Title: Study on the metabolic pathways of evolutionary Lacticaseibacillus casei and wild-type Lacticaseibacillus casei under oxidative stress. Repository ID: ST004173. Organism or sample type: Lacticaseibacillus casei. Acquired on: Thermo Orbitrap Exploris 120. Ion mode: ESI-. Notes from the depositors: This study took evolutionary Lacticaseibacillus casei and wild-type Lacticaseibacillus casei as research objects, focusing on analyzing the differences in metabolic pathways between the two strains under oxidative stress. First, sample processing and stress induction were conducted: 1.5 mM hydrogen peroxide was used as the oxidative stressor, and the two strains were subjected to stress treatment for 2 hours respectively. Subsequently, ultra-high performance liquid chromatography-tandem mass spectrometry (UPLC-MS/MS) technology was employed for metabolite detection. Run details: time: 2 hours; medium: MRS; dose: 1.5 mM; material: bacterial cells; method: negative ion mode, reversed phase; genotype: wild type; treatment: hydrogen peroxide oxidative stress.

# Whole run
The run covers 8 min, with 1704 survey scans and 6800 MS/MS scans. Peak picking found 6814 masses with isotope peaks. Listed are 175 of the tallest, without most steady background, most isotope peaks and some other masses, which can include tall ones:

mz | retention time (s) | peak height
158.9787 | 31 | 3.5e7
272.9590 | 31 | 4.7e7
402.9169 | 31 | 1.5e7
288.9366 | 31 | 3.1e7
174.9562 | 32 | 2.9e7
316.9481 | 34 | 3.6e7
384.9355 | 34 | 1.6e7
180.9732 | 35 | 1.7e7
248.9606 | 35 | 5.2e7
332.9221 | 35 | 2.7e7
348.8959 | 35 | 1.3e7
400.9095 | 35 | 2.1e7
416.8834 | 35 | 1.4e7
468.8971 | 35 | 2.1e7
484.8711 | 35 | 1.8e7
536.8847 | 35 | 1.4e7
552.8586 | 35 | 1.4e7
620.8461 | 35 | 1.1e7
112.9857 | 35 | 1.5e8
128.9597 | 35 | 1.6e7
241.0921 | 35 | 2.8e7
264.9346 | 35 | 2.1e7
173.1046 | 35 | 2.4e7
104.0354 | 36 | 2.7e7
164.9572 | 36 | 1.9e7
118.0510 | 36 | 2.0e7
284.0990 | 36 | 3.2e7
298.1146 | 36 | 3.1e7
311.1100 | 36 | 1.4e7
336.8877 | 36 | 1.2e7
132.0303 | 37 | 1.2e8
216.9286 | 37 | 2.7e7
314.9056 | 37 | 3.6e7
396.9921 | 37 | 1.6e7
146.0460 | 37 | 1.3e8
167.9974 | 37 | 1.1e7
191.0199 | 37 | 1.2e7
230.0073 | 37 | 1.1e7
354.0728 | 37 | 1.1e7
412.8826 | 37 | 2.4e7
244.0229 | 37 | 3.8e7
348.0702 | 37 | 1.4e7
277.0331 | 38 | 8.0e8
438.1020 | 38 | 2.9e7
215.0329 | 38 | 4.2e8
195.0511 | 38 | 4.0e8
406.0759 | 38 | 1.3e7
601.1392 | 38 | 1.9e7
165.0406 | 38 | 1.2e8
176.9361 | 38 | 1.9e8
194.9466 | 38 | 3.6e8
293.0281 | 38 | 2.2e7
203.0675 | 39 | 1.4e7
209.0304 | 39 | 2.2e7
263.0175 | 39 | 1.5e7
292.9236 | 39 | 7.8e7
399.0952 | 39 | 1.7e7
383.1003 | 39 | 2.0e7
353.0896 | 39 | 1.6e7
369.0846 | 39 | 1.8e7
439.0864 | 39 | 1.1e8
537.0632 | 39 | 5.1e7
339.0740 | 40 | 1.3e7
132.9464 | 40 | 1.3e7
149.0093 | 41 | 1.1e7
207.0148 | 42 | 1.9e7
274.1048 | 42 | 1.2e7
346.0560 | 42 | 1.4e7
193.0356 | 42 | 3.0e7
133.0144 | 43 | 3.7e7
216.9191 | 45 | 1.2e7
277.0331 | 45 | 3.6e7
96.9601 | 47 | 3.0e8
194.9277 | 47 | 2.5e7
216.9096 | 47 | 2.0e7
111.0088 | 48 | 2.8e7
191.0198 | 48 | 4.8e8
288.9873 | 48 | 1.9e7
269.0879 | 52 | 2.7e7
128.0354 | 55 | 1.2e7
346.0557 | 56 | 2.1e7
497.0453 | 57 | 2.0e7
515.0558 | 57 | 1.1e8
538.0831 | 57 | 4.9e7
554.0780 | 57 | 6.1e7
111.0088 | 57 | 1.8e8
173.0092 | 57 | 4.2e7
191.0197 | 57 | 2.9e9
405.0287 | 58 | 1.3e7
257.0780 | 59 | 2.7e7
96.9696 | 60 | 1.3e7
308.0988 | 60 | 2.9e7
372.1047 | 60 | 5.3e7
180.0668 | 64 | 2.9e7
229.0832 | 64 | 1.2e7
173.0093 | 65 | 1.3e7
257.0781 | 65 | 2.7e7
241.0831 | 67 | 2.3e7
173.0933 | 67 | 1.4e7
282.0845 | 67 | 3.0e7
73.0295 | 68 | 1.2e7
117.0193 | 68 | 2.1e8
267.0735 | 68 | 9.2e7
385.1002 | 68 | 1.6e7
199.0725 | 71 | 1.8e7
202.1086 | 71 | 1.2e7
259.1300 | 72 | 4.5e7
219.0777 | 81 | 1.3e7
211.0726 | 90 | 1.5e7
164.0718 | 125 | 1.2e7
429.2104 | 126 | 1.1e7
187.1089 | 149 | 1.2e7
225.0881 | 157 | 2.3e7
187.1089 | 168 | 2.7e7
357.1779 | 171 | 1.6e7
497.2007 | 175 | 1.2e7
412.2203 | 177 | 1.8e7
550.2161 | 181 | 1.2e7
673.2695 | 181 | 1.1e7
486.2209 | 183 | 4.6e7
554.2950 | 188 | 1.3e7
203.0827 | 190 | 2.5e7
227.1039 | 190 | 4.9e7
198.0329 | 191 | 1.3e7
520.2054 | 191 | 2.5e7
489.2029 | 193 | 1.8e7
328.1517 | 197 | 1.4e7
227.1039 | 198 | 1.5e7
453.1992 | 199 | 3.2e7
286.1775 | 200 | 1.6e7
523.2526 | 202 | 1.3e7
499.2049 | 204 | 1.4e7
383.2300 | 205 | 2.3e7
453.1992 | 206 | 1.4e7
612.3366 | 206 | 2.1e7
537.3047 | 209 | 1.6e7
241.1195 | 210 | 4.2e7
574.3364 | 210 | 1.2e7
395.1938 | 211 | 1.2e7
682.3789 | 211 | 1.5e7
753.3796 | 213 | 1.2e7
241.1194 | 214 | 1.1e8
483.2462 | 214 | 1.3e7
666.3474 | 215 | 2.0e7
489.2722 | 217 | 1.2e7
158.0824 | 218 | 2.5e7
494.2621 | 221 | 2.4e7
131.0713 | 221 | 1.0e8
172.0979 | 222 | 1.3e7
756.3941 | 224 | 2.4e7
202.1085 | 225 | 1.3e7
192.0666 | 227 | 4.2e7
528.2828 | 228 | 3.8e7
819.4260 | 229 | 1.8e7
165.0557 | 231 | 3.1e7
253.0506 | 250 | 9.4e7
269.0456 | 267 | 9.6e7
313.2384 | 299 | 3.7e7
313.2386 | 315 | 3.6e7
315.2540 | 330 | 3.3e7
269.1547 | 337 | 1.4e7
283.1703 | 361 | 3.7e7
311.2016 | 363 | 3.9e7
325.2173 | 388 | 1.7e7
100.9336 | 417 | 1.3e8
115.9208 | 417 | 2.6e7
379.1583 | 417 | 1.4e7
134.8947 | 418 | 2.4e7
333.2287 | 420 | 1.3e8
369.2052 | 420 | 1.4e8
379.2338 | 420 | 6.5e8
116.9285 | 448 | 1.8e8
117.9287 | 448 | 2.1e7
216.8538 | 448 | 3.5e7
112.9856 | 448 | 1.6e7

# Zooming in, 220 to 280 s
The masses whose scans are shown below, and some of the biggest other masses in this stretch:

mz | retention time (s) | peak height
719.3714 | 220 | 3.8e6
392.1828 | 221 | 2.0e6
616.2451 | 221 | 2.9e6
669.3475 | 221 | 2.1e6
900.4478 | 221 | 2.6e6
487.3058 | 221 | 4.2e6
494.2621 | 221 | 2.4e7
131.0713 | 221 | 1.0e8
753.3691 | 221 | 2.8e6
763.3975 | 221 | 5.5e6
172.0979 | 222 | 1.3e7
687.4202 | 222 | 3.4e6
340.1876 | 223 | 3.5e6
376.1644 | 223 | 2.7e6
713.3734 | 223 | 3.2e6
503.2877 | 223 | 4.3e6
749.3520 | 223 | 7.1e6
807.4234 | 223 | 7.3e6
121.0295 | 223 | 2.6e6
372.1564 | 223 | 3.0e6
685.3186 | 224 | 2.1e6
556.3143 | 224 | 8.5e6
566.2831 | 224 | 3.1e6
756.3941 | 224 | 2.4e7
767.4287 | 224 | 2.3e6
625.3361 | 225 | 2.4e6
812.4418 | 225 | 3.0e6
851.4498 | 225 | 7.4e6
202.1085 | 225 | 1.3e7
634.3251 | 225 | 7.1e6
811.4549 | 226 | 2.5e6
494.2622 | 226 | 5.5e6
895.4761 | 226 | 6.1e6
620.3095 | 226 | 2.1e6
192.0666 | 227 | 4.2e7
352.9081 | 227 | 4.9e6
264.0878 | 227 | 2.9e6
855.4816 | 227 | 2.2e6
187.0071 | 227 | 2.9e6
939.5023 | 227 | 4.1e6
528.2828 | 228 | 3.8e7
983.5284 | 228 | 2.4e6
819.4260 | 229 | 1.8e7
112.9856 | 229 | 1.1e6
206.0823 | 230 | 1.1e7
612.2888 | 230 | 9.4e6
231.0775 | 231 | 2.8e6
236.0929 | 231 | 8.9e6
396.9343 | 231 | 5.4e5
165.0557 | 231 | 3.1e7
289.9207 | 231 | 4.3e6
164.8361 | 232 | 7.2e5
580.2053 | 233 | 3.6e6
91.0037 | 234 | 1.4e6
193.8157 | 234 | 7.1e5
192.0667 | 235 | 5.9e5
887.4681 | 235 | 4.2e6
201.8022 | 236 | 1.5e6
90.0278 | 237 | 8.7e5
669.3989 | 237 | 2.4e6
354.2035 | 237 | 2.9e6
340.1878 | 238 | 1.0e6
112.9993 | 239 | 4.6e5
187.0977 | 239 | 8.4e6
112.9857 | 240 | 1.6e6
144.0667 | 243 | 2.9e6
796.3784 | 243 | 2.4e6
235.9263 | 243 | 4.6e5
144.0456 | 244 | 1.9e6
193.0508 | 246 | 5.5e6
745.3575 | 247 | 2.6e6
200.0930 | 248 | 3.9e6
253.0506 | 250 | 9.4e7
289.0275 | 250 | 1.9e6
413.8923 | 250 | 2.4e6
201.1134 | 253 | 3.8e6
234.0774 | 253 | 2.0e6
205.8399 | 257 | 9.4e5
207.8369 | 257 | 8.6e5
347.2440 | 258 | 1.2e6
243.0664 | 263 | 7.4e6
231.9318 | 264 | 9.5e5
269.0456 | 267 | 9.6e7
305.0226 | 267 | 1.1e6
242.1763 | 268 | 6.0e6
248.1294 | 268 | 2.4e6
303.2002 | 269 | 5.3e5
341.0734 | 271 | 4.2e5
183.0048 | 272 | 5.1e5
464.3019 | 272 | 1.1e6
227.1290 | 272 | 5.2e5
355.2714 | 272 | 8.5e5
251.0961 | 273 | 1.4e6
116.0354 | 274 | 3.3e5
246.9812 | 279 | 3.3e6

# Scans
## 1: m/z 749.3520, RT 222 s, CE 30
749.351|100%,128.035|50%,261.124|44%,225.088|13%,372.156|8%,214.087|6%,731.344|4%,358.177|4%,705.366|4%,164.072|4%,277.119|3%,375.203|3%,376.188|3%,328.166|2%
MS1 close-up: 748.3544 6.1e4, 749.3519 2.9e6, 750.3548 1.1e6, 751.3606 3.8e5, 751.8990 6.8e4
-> Likely formula C38H50N6O10 ([M-H]-, ion C38H49N6O10-). Class: Carboxylic acids and derivatives.
Possible structures for C38H50N6O10 [M-H]- (probability): CC(C)C(NC(=O)C1CCCN1C(=O)C(N)Cc1ccc(O)cc1)C(=O)NC(CCC(=O)O)C(=O)N1CCCC1C(=O)NC(Cc1ccccc1)C(=O)O, p=47%; CC(C)C(NC(=O)C(N)Cc1ccc(O)cc1)C(=O)N1CCCC1C(=O)NC(CCC(=O)O)C(=O)N1CCCC1C(=O)NC(Cc1ccccc1)C(=O)O, p=10%; not listed, p=43%
Fragment ions: 749.351 C38H49N6O10- (precursor); 376.188 C19H26N3O5-; 372.156 C19H22N3O5-; 358.177 C19H24N3O4-; 328.166 C18H22N3O3-; 277.119 C14H17N2O4-; 261.124 C14H17N2O3-; 225.088 C10H13N2O4-; 214.087 C13H12NO2-; 164.072 C9H10NO2-; 128.035 C5H6NO3-

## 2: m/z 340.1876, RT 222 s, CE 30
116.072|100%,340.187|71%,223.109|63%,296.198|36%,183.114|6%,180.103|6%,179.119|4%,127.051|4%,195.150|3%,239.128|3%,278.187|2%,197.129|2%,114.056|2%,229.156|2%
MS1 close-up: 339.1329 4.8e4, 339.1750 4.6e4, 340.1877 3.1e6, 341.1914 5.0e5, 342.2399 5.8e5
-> Ion formula C16H26N3O5-; adduct and structure open.
Fragment ions: 340.187 C16H26N3O5- (precursor); 296.198 C15H26N3O3- (CO2 lost); 223.109 C11H15N2O3- (C5H11NO2 lost); 183.114 C9H15N2O2- (C7H11NO3 lost); 180.103 C10H14NO2- (C6H12N2O3 lost); 179.119 C10H15N2O- (C6H11NO4 lost); 127.051 C5H7N2O2-; 116.072 C5H10NO2-

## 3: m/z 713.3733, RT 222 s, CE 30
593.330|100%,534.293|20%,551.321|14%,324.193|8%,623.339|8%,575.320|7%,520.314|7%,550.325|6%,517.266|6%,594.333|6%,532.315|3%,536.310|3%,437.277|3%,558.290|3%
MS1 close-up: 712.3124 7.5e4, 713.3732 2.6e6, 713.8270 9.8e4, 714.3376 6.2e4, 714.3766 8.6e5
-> Mass differences fit C6H10O5 to 551.321.

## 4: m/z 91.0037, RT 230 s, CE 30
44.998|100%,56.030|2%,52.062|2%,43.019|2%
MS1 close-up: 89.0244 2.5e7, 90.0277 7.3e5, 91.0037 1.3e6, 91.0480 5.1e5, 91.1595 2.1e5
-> Tentative composition C2H3O4-.
Fragment ions: 44.998 CHO2- (CH2O2 lost)

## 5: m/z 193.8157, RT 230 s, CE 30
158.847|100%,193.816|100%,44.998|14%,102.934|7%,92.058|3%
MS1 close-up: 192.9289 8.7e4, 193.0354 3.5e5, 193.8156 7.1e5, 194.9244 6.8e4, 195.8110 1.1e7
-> Likely inorganic or metal-containing ion.

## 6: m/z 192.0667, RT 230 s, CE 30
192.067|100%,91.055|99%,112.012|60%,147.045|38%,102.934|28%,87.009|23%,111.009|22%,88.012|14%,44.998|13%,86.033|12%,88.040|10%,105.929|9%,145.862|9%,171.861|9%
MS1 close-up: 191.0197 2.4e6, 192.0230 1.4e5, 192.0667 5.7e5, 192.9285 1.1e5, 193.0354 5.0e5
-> [M-H]- of C10H11NO3; best candidate, uncertain: N-Formyl-phenylalanine, O=CNC(Cc1ccccc1)C(=O)O.
Possible structures for C10H11NO3 [M-H]- (probability): N-Formyl-phenylalanine, O=CNC(Cc1ccccc1)C(=O)O, p=60%; (1-formamido-2-phenylethyl) formate, O=CNC(Cc1ccccc1)OC=O, p=7%; not listed, p=33%
Fragment ions: 192.067 C10H10NO3- (precursor); 147.045 C9H7O2- (CH3NO lost); 111.009 C5H3O3- (C5H7N lost); 91.055 C7H7- (C3H3NO3 lost); 88.040 C3H6NO2- (C7H4O lost); 87.009 C3H3O3- (C7H7N lost); 44.998 CHO2- (C9H9NO lost)

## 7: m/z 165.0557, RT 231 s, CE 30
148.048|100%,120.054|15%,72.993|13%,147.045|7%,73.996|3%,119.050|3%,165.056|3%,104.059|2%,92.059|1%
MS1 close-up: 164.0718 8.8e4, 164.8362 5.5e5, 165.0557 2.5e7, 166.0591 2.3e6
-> Ion formula C9H9O3-; adduct and structure open. Much of the strong signal is not assigned to this ion.

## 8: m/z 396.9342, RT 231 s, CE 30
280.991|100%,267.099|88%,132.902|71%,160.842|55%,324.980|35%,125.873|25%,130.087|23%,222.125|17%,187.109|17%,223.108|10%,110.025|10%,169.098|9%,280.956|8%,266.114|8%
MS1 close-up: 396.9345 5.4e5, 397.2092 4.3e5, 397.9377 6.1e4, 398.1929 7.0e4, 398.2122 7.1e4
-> Small ions: 169.098 C8H13N2O2-, 130.087 C6H12NO2-, 110.025 C5H4NO2-.

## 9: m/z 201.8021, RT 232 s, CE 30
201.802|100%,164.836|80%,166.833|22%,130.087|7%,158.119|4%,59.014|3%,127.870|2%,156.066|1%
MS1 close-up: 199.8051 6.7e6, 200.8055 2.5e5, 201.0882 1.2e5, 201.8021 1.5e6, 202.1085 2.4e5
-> Likely inorganic or metal-containing ion. A better scan would help confirm this.

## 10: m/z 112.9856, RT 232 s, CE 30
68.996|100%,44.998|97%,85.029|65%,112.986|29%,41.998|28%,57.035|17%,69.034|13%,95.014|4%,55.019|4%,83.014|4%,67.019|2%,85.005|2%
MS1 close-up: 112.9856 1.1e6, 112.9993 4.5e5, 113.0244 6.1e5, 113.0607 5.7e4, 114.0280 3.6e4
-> [M-H]- of C2HF3O2; best candidate, uncertain: Trifluoroacetic acid, O=C(O)C(F)(F)F. Much of the strong signal is not assigned to this ion. The spectrum may be mixed.

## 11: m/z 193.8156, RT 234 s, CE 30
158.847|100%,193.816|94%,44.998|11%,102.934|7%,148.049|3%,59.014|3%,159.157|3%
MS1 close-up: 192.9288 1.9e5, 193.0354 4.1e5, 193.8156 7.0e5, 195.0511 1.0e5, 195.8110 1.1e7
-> Likely inorganic or metal-containing ion. A better scan would help confirm this.

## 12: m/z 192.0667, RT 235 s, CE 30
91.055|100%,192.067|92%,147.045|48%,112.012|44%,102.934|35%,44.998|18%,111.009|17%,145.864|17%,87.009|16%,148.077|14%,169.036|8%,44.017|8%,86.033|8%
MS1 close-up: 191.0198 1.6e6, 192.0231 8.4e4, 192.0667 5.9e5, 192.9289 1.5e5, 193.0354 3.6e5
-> [M-H]- of C10H11NO3; best candidate, uncertain: N-Formyl-phenylalanine, O=CNC(Cc1ccccc1)C(=O)O. Class: Carboxylic acids and derivatives.
Possible structures for C10H11NO3 [M-H]- (probability): N-Formyl-phenylalanine, O=CNC(Cc1ccccc1)C(=O)O, p=61%; (1-formamido-2-phenylethyl) formate, O=CNC(Cc1ccccc1)OC=O, p=7%; not listed, p=32%
Fragment ions: 192.067 C10H10NO3- (precursor); 148.077 C9H10NO- (CO2 lost); 147.045 C9H7O2- (CH3NO lost); 111.009 C5H3O3- (C5H7N lost); 91.055 C7H7- (C3H3NO3 lost); 87.009 C3H3O3- (C7H7N lost); 44.998 CHO2- (C9H9NO lost)

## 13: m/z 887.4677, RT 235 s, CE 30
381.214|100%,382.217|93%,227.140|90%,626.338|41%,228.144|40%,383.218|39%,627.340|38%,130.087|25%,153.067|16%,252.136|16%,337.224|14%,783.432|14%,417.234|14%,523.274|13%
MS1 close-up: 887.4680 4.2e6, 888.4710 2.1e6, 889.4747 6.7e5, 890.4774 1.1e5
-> Likely formula C46H64N8O10 ([M-H]-, ion C46H63N8O10-).
Fragment ions: 523.274 C20H39N6O10-; 417.234 C30H29N2-; 382.217 C27H28NO-; 381.214 C18H29N4O5-; 252.136 C12H18N3O3-; 227.140 C11H19N2O3-; 153.067 C7H9N2O2-; 130.087 C6H12NO2-

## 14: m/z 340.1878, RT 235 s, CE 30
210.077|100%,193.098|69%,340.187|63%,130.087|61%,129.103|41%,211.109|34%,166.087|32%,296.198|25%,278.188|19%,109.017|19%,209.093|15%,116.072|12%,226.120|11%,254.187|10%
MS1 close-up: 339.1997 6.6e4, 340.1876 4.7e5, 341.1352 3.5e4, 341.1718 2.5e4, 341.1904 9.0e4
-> Likely formula C16H27N3O5 ([M-H]-, ion C16H26N3O5-). A better scan would help confirm this.
Fragment ions: 340.187 C16H26N3O5- (precursor); 296.198 C15H26N3O3- (CO2 lost); 278.188 C15H24N3O2- (CH2O3 lost); 254.187 C13H24N3O2- (C3H2O3 lost); 226.120 C10H16N3O3- (C6H10O2 lost); 211.109 C10H15N2O3- (C6H11NO2 lost); 210.077 C10H12NO4- (C6H14N2O lost); 209.093 C10H13N2O3- (C6H13NO2 lost); 193.098 C10H13N2O2- (C6H13NO3 lost); 166.087 C9H12NO2- (C7H14N2O3 lost); 130.087 C6H12NO2-; 129.103 C6H13N2O-; 116.072 C5H10NO2-; 109.017 C5H3NO2-•

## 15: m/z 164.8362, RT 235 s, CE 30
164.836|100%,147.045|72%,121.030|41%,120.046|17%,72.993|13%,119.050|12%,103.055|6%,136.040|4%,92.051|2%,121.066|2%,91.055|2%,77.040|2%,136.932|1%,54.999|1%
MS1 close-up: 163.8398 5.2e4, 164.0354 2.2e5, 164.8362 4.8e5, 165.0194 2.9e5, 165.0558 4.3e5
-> Unknown. The spectrum may be mixed.

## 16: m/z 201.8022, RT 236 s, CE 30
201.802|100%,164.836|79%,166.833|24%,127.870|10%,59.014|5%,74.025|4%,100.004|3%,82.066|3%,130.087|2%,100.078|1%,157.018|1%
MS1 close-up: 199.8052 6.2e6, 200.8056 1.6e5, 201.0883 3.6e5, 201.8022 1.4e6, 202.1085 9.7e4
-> Likely inorganic or metal-containing ion.

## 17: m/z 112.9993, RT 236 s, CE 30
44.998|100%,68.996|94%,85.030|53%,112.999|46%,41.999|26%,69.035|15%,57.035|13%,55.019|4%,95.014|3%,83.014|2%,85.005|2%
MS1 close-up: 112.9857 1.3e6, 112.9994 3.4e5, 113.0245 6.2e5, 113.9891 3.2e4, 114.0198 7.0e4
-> Likely formula C3H2N2O3 ([M-H]-, ion C3HN2O3-). The spectrum may be mixed.

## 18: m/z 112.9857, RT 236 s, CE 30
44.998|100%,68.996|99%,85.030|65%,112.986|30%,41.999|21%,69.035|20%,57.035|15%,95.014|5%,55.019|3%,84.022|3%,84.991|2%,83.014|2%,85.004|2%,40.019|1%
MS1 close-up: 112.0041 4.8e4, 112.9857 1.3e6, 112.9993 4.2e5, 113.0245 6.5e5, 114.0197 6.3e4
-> Ion formula C2F3O2-; adduct and structure open.

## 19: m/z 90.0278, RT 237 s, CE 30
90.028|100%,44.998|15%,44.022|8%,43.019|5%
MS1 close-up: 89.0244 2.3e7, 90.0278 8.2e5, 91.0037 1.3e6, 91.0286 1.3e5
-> Ion formula C3H5O3-; adduct and structure open. The selected precursor is its M+1 isotope peak.

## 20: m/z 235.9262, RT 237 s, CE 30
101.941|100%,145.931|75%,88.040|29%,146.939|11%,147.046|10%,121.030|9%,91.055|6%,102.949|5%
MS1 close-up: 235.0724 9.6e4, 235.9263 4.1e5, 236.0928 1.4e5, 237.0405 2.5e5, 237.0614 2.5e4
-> Likely inorganic or metal-containing ion.

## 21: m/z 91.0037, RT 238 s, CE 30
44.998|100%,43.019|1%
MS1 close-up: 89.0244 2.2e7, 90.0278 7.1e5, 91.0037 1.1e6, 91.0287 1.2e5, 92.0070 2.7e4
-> Ion formula C2H3O4-; adduct and structure open. A better scan would help confirm this.
Fragment ions: 44.998 CHO2- (CH2O2 lost)

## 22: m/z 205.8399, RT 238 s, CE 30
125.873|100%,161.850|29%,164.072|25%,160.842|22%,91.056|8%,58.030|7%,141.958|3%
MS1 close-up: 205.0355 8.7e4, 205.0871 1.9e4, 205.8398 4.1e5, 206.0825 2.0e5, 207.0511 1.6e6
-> Likely inorganic or metal-containing ion.

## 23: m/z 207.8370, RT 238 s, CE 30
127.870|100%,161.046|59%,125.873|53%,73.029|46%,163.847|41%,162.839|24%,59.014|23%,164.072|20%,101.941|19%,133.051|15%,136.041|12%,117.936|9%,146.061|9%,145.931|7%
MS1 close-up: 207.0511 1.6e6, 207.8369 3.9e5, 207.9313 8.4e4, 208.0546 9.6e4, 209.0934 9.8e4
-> Likely inorganic or metal-containing ion. The spectrum may be mixed.

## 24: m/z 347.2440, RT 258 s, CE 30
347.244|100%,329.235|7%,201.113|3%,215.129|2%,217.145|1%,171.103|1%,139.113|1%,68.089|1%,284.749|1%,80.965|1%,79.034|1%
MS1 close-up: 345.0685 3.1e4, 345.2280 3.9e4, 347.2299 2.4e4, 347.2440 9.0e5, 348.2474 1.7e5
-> Likely formula C18H36O6 ([M-H]-, ion C18H35O6-).

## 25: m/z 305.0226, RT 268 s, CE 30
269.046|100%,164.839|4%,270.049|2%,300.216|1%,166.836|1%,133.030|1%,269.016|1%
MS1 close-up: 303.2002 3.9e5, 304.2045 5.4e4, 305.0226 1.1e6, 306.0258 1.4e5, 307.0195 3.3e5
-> Likely formula C15H10O5 ([M+Cl]-, ion C15H10ClO5-).
Possible structures for C15H10O5 [M+Cl]- (probability): Apigenin, O=c1cc(-c2ccc(O)cc2)oc2cc(O)cc(O)c12, p=13%; Galangin, O=c1c(O)c(-c2ccccc2)oc2cc(O)cc(O)c12, p=3%; not listed, p=84%
Fragment ions: 269.046 C15H9O5- (HCl lost)

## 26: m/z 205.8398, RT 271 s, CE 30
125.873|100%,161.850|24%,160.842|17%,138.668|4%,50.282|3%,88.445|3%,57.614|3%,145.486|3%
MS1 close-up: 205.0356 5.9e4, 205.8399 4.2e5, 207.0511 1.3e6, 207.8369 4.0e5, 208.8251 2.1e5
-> Likely inorganic or metal-containing ion.

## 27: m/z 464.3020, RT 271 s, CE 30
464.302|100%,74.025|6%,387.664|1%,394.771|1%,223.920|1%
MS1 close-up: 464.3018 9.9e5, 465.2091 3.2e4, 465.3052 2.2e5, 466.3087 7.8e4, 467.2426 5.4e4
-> Likely formula C26H43NO6 ([M-H]-, ion C26H42NO6-). Class: Steroids and steroid derivatives.
Possible structures for C26H43NO6 [M-H]- (probability): CC(CCC(=O)NCC(=O)O)C1CCC2C3CC(O)C4C(O)CCCC4(C)C3CC(O)C12C, p=24%; CC(CCC(=O)NCC(=O)O)C1CCC2C3CC(O)C4CC(O)CCC4(C)C3CC(O)C12C, p=10%; CC(CCC(=O)NCC(=O)O)C1CCC2C3C(O)CC4CC(O)CCC4(C)C3CC(C)C12O, p=8%; glycohyocholic acid, CC(CCC(=O)NCC(=O)O)C1CCC2C3C(O)C(O)C4CC(O)CCC4(C)C3CCC12C, p=7%; CC(CCC(=O)NCC(=O)O)C1CCC2C3(O)CCC4CC(O)CCC4(C)C3CC(O)C12C, p=5%; not listed, p=46%
Fragment ions: 464.302 C26H42NO6- (precursor); 74.025 C2H4NO2-

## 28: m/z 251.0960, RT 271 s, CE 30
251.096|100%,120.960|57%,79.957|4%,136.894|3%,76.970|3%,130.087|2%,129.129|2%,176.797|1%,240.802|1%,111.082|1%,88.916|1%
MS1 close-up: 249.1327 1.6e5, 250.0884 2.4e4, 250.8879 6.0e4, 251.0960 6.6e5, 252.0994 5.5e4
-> Likely formula C10H20O5S ([M-H]-, ion C10H19O5S-). Class: Organic sulfonic acids and derivatives.
Possible structures for C10H20O5S [M-H]- (probability): 2-octoxy-2-oxoethanesulfonic acid, CCCCCCCCOC(=O)CS(=O)(=O)O, p=47%; 2-(6-methylheptoxy)-2-oxoethanesulfonic acid, CC(C)CCCCCOC(=O)CS(=O)(=O)O, p=6%; CCCCC(CC)COC(=O)CS(=O)(=O)O (in silico), p=5%; not listed, p=42%
Fragment ions: 251.096 C10H19O5S- (precursor); 120.960 C2HO4S- (C8H18O lost); 76.970 CHO2S- (C9H18O3 lost)

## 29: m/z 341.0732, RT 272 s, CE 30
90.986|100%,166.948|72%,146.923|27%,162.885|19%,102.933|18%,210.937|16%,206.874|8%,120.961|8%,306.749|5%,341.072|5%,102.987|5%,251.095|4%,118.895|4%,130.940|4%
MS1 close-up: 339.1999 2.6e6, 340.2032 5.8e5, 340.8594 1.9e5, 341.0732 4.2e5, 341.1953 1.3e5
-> Likely inorganic or metal-containing ion.

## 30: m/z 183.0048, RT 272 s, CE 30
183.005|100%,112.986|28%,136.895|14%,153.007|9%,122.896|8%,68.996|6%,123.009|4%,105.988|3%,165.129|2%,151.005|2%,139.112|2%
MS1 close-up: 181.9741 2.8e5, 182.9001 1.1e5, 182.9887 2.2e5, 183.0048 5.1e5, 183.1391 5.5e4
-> Ion formula C6H3N2O5-; adduct and structure open.

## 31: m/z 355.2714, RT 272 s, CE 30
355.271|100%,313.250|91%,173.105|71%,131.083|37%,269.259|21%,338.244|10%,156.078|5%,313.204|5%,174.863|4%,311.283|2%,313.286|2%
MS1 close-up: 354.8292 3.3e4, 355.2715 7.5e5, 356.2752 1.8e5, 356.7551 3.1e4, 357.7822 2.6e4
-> [M-H]- of C18H36N4O3; probably Arg-C12:0, CCCCCCCCCCCC(=O)NC(CCCNC(=N)N)C(=O)O or a near isomer. Class: Carboxylic acids and derivatives.
Fragment ions: 355.271 C18H35N4O3- (precursor); 338.244 C18H32N3O3- (NH3 lost); 313.250 C17H33N2O3- (CH2N2 lost); 269.259 C16H33N2O- (C2H2N2O2 lost); 173.105 C6H13N4O2- (C12H22O lost); 156.078 C6H10N3O2- (C12H25NO lost); 131.083 C5H11N2O2-

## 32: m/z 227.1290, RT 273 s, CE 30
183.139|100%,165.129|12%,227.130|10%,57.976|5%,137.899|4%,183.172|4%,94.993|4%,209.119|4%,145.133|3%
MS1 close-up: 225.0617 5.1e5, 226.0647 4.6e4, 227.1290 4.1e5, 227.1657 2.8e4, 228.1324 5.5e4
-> Likely formula C12H20O4 ([M-H]-, ion C12H19O4-).
Fragment ions: 227.130 C12H19O4- (precursor); 183.139 C11H19O2- (CO2 lost); 165.129 C11H17O- (CH2O3 lost)

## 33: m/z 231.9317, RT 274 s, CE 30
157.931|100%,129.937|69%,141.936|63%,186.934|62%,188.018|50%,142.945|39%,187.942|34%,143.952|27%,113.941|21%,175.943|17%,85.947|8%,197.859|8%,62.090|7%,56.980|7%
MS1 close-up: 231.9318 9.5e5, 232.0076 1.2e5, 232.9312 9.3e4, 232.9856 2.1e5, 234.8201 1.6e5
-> Likely inorganic or metal-containing ion.

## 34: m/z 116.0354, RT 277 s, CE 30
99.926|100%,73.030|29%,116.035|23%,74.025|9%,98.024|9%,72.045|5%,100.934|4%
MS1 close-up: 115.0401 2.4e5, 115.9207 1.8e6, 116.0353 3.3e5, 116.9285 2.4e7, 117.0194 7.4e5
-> Likely formula C4H7NO3 ([M-H]-, ion C4H6NO3-). The spectrum may be mixed.

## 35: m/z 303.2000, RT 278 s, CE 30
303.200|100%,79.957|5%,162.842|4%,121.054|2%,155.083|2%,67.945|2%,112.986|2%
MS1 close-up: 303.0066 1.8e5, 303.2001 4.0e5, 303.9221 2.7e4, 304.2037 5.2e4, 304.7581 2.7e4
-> Ion formula C16H31O3S-; adduct and structure open. A better scan would help confirm this.

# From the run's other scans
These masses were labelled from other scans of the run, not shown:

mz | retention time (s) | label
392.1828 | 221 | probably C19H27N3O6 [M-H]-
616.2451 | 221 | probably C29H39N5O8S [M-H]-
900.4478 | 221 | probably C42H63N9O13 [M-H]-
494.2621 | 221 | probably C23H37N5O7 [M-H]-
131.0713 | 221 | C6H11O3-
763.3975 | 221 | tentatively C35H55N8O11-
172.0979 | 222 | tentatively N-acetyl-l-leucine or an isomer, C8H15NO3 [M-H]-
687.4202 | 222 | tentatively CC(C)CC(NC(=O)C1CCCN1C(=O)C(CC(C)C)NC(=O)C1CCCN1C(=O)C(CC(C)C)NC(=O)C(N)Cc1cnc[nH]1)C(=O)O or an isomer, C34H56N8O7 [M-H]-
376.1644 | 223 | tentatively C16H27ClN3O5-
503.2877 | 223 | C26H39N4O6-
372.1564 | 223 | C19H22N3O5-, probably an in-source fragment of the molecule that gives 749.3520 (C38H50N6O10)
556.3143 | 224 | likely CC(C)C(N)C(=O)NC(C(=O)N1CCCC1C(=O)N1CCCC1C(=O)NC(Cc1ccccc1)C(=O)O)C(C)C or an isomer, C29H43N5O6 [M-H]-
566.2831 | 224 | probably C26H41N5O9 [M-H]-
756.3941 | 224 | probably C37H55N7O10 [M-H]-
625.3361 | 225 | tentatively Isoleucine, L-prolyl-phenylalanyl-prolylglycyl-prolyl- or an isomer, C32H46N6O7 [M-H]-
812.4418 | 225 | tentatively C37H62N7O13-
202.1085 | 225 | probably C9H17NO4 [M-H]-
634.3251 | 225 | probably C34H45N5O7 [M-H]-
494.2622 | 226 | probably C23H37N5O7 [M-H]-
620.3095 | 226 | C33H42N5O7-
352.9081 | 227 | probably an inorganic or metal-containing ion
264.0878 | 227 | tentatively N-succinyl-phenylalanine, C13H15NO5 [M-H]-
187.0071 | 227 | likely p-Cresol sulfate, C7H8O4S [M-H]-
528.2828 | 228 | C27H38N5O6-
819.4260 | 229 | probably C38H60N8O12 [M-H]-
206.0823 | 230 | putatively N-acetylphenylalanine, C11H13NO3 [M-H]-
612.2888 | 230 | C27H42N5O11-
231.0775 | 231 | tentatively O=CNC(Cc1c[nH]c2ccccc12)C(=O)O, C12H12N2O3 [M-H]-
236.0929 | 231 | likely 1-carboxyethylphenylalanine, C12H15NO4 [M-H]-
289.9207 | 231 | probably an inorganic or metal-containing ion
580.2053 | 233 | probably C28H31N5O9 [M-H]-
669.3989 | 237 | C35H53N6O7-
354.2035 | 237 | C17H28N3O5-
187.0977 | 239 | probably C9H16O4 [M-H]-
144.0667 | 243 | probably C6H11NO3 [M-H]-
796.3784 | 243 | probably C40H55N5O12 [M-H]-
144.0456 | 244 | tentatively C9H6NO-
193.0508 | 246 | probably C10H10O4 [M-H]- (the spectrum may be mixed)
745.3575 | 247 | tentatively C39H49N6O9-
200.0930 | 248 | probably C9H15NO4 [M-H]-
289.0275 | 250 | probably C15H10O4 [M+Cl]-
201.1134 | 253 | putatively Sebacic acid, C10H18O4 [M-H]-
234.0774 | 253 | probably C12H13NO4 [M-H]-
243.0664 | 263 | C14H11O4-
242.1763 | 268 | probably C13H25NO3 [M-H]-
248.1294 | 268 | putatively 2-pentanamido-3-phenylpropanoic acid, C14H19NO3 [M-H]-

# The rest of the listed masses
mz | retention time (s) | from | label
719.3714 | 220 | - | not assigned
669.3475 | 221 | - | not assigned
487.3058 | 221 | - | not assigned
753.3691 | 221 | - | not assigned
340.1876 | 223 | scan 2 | C16H26N3O5-
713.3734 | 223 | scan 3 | not assigned
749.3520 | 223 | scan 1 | probably C38H50N6O10 [M-H]-
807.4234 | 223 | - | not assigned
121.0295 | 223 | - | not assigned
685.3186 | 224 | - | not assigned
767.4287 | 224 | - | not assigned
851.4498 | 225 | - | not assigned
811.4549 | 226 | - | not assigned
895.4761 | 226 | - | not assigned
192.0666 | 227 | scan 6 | tentatively N-Formyl-phenylalanine, C10H11NO3 [M-H]-
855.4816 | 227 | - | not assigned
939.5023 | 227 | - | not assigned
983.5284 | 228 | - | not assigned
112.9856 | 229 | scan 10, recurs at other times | tentatively Trifluoroacetic acid, C2HF3O2 [M-H]- (the spectrum may be mixed), usually a lab contaminant (perhaps background, or a peak's tail)
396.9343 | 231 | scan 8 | not assigned
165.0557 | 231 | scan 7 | probably C9H9O3- (the spectrum may be mixed)
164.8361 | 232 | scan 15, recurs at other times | not assigned (perhaps background, or a peak's tail)
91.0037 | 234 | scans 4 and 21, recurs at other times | tentatively C2H3O4- (perhaps background, or a peak's tail)
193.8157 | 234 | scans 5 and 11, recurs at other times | probably an inorganic or metal-containing ion (perhaps background, or a peak's tail)
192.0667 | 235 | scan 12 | tentatively N-Formyl-phenylalanine, C10H11NO3 [M-H]-
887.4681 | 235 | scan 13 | probably C46H64N8O10 [M-H]-
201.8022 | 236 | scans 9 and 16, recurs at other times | probably an inorganic or metal-containing ion (perhaps background, or a peak's tail)
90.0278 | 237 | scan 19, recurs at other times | perhaps an isotope peak of C3H5O3- (perhaps background, or a peak's tail)
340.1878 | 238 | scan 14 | probably C16H27N3O5 [M-H]-
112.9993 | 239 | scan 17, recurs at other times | probably C3H2N2O3 [M-H]- (the spectrum may be mixed) (perhaps background, or a peak's tail)
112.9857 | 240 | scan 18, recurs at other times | probably C2F3O2- (perhaps background, or a peak's tail)
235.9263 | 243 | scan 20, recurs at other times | probably an inorganic or metal-containing ion (perhaps background, or a peak's tail)
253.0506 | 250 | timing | probably [M-H]- of the molecule that gives 289.0275 (C15H10O4)
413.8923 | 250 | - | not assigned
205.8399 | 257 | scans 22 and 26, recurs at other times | probably an inorganic or metal-containing ion (perhaps background, or a peak's tail)
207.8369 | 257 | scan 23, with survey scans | probably an isotope peak of 205.8399
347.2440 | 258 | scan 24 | probably C18H36O6 [M-H]-
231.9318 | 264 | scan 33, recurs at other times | probably an inorganic or metal-containing ion (perhaps background, or a peak's tail)
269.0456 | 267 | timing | probably [M-H]- of the molecule that gives 305.0226 (C15H10O5)
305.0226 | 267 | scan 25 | probably C15H10O5 [M+Cl]-
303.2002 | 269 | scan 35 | probably C16H31O3S-
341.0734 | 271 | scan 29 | probably an inorganic or metal-containing ion
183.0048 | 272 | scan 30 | probably C6H3N2O5-
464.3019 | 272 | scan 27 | probably C26H43NO6 [M-H]-
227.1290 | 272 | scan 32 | probably C12H20O4 [M-H]-
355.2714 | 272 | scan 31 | likely Arg-C12:0 or an isomer, C18H36N4O3 [M-H]-
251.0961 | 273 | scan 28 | probably C10H20O5S [M-H]-
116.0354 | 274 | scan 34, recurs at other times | probably C4H7NO3 [M-H]- (the spectrum may be mixed) (perhaps background, or a peak's tail)
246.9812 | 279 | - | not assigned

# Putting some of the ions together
- At 223 s, 2 masses probably come from one molecule, C38H50N6O10: 749.3520 [M-H]- and 372.1564 fragment.
- At 250 s, 2 masses probably come from one molecule, C15H10O4: 289.0275 [M+Cl]- and 253.0506 [M-H]-.
- At 267 s, 2 masses probably come from one molecule, C15H10O5: 305.0226 [M+Cl]- and 269.0456 [M-H]-.